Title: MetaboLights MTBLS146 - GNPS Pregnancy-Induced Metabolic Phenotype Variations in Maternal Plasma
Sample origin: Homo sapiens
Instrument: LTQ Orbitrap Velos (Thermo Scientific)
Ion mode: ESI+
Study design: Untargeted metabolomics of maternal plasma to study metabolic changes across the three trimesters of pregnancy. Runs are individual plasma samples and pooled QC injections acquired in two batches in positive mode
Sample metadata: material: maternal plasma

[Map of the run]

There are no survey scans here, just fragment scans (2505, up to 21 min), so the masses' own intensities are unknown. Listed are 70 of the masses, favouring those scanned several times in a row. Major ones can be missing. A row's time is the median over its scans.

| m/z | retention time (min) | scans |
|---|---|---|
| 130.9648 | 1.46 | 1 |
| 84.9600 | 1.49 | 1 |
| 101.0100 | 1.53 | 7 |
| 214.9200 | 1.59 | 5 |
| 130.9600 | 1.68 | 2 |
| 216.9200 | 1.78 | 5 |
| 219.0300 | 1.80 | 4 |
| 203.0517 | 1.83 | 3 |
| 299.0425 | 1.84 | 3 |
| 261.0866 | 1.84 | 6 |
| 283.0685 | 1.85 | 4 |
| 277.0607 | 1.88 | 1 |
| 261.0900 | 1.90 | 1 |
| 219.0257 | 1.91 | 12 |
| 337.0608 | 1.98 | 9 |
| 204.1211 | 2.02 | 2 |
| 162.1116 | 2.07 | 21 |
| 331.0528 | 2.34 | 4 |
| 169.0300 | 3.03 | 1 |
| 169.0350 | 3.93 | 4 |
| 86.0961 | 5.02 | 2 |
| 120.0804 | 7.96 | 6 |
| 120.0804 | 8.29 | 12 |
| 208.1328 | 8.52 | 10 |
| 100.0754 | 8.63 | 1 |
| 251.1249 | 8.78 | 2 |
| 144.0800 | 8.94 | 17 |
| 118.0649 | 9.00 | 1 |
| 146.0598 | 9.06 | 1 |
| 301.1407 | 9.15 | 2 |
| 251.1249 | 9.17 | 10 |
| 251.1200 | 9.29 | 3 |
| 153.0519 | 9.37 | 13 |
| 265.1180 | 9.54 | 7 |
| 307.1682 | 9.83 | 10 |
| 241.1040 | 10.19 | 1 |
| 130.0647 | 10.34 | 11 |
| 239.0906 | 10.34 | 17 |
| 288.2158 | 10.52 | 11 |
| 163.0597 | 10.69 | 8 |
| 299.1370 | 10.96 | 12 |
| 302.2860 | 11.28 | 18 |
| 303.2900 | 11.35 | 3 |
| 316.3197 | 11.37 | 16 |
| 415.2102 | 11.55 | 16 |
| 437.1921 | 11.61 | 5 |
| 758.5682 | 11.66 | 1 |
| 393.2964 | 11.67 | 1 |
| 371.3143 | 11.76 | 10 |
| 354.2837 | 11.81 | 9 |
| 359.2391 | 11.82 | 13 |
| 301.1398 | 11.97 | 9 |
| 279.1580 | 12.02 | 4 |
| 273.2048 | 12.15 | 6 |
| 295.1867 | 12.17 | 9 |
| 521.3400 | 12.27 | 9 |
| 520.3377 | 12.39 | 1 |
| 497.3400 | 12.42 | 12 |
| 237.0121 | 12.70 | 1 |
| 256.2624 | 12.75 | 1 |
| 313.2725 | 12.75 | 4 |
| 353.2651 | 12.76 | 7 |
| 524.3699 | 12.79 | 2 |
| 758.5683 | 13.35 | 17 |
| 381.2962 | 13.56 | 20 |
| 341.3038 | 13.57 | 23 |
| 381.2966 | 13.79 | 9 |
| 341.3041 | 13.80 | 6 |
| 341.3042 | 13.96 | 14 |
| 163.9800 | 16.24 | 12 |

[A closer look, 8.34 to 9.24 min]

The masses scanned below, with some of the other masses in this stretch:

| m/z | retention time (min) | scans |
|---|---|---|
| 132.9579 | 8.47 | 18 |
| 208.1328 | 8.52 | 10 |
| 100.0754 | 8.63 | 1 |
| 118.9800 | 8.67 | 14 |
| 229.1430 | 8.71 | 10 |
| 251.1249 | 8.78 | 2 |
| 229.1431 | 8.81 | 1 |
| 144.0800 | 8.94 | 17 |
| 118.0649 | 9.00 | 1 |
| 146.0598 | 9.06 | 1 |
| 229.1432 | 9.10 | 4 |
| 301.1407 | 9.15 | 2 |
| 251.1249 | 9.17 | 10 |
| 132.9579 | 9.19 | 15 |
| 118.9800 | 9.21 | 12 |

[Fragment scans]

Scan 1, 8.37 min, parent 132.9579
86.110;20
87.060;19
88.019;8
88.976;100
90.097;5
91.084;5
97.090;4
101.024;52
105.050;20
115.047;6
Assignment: Reads as inorganic or metal-containing ion. This scan alone may not settle the call. Confidence 0.71.

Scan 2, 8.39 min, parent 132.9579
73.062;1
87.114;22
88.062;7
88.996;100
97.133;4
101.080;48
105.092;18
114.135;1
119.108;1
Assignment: Reads as inorganic or metal-containing ion. This scan alone may not settle the call. Confidence 0.61.

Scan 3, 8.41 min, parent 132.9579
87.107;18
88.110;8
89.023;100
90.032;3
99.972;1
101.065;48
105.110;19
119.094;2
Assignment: Reads as inorganic or metal-containing ion. This scan alone may not settle the call. Confidence 0.63.

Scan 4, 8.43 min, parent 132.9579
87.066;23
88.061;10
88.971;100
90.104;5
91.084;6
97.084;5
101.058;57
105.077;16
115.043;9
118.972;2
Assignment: Reads as inorganic or metal-containing ion. This scan alone may not settle the call. Confidence 0.66.

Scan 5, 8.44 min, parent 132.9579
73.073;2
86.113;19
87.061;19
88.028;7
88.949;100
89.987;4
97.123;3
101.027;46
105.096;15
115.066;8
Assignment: Reads as inorganic or metal-containing ion. This scan alone may not settle the call. Confidence 0.62.

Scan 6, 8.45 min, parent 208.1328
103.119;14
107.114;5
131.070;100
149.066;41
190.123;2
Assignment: Tentative composition C12H18NO2+. This scan alone may not settle the call. Much of the strong signal is not assigned to this ion.

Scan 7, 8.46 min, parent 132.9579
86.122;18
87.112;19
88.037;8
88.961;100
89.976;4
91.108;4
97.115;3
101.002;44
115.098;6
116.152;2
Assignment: Reads as inorganic or metal-containing ion. This scan alone may not settle the call. Confidence 0.62.

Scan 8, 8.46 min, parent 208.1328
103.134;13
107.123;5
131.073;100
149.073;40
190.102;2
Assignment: Tentative composition C12H18NO2+. This scan alone may not settle the call. Confidence 0.82.

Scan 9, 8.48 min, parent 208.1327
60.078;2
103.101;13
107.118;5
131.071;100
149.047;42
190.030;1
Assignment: Tentative composition C12H18NO2+. This scan alone may not settle the call. Confidence 0.73.

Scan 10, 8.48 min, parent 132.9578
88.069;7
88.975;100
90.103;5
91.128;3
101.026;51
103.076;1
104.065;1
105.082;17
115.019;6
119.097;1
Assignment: Reads as inorganic or metal-containing ion. This scan alone may not settle the call. Confidence 0.65.

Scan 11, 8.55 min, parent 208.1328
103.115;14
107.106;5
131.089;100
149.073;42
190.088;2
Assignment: Tentative composition C12H18NO2+. This scan alone may not settle the call. Much of the strong signal is not assigned to this ion.

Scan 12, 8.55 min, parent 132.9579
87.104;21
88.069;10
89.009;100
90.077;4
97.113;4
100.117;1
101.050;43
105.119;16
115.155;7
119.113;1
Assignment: Reads as inorganic or metal-containing ion. This scan alone may not settle the call. Confidence 0.66.

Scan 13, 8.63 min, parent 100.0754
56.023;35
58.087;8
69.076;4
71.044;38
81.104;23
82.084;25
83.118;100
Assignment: Tentative composition C5H10NO+. Much of the strong signal is not assigned to this ion.

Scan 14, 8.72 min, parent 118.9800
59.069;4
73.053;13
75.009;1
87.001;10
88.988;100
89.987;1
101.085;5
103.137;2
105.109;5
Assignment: Reads as inorganic or metal-containing ion. This scan alone may not settle the call. Confidence 0.78.

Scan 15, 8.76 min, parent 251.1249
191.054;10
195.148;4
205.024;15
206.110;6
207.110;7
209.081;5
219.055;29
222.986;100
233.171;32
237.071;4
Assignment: Tentative composition C12H20NaO4+. Another ion of the same compound would help confirm this. Much of the strong signal is not assigned to this ion.

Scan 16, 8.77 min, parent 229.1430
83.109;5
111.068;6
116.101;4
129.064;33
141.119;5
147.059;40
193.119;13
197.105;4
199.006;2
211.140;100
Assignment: Tentative composition C12H21O4+. This scan alone may not settle the call. Much of the strong signal is not assigned to this ion.

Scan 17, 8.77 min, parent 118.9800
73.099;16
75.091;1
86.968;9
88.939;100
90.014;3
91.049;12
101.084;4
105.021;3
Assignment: Reads as inorganic or metal-containing ion. This scan alone may not settle the call. Confidence 0.78.

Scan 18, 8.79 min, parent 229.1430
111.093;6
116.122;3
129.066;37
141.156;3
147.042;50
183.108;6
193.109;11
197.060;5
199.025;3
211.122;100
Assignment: Tentative composition C12H21O4+. This scan alone may not settle the call. Much of the strong signal is not assigned to this ion.

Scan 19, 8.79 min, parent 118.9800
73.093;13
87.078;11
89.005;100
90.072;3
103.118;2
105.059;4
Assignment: Reads as inorganic or metal-containing ion. This scan alone may not settle the call. Confidence 0.78.

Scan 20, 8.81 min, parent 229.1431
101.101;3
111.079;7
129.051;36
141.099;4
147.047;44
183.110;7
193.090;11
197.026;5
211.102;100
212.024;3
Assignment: Tentative composition C12H21O4+. This scan alone may not settle the call. Much of the strong signal is not assigned to this ion.

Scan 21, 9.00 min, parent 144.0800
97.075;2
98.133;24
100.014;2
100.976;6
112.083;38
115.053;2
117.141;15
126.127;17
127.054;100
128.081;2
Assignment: Tentative composition C10H10N+. Confidence 0.58.
Annotated peaks: 127.054 C10H7+ (loss of NH3)

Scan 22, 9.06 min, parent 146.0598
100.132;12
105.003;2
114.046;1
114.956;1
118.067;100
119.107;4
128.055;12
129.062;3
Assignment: Tentative composition C9H8NO+. This scan alone may not settle the call.

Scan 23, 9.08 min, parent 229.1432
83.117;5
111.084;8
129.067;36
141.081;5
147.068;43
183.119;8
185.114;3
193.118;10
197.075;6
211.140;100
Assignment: Composition C12H21O4+; not identified further. This scan alone may not settle the call. Much of the strong signal is not assigned to this ion.

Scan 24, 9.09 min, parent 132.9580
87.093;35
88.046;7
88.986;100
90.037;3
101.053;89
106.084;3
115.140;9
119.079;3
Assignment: Reads as inorganic or metal-containing ion. This scan alone may not settle the call. Confidence 0.59.

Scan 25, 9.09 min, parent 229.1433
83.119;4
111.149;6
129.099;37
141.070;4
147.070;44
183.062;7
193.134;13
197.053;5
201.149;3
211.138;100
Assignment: Tentative composition C12H21O4+. This scan alone may not settle the call. Much of the strong signal is not assigned to this ion.

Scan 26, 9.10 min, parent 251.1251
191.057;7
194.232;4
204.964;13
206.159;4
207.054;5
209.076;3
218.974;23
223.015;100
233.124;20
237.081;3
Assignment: Tentative composition C12H20NaO4+. Another ion of the same compound would help confirm this. Much of the strong signal is not assigned to this ion.

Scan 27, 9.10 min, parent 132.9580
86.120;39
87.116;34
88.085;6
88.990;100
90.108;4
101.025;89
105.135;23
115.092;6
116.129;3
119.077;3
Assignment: Reads as inorganic or metal-containing ion. This scan alone may not settle the call. Confidence 0.62.

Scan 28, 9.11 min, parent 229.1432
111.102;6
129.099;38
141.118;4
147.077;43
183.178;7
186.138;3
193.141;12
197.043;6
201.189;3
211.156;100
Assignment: Tentative composition C12H21O4+. This scan alone may not settle the call. Much of the strong signal is not assigned to this ion.

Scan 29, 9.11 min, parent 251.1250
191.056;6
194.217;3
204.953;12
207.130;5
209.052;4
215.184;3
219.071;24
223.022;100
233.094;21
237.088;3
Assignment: Tentative composition C12H20NaO4+. Another ion of the same compound would help confirm this. Much of the strong signal is not assigned to this ion.

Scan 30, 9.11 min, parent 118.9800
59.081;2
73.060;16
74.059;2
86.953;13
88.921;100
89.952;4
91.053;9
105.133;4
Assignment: Reads as inorganic or metal-containing ion. This scan alone may not settle the call. Confidence 0.78.

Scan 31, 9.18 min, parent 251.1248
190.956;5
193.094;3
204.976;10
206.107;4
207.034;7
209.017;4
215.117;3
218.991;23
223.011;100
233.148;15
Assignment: Tentative composition C12H20NaO4+. Another ion of the same compound would help confirm this. Much of the strong signal is not assigned to this ion.

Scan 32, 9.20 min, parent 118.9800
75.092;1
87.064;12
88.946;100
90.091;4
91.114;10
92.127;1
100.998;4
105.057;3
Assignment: Reads as inorganic or metal-containing ion. This scan alone may not settle the call. Confidence 0.78.

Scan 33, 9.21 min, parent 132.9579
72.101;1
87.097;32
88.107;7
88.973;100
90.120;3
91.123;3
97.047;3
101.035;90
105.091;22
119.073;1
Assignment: Reads as inorganic or metal-containing ion. This scan alone may not settle the call. Confidence 0.67.

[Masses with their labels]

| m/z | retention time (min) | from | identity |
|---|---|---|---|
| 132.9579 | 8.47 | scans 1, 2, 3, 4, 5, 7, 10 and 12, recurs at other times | probably an inorganic or metal-containing ion (perhaps background, or a peak's tail) |
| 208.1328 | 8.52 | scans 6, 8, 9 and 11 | tentatively C12H18NO2+ (the spectrum may be mixed) |
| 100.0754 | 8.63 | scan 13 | tentatively C5H10NO+ (the spectrum may be mixed) |
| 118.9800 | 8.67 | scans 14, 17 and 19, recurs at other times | probably an inorganic or metal-containing ion (perhaps background, or a peak's tail) |
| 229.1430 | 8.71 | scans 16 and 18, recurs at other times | tentatively C12H21O4+ (the spectrum may be mixed) (perhaps background, or a peak's tail) |
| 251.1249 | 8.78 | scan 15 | tentatively C12H20NaO4+ (the spectrum may be mixed) |
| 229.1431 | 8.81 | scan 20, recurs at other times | tentatively C12H21O4+ (the spectrum may be mixed) (perhaps background, or a peak's tail) |
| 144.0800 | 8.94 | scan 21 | tentatively C10H10N+ |
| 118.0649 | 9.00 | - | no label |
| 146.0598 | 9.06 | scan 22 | tentatively C9H8NO+ |
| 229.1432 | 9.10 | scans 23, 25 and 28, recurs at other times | probably C12H21O4+ (the spectrum may be mixed) (perhaps background, or a peak's tail) |
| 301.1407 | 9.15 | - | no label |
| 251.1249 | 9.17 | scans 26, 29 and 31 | tentatively C12H20NaO4+ (the spectrum may be mixed) |
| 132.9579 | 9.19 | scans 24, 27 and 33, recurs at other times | probably an inorganic or metal-containing ion (perhaps background, or a peak's tail) |
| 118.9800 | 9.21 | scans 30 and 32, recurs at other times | probably an inorganic or metal-containing ion (perhaps background, or a peak's tail) |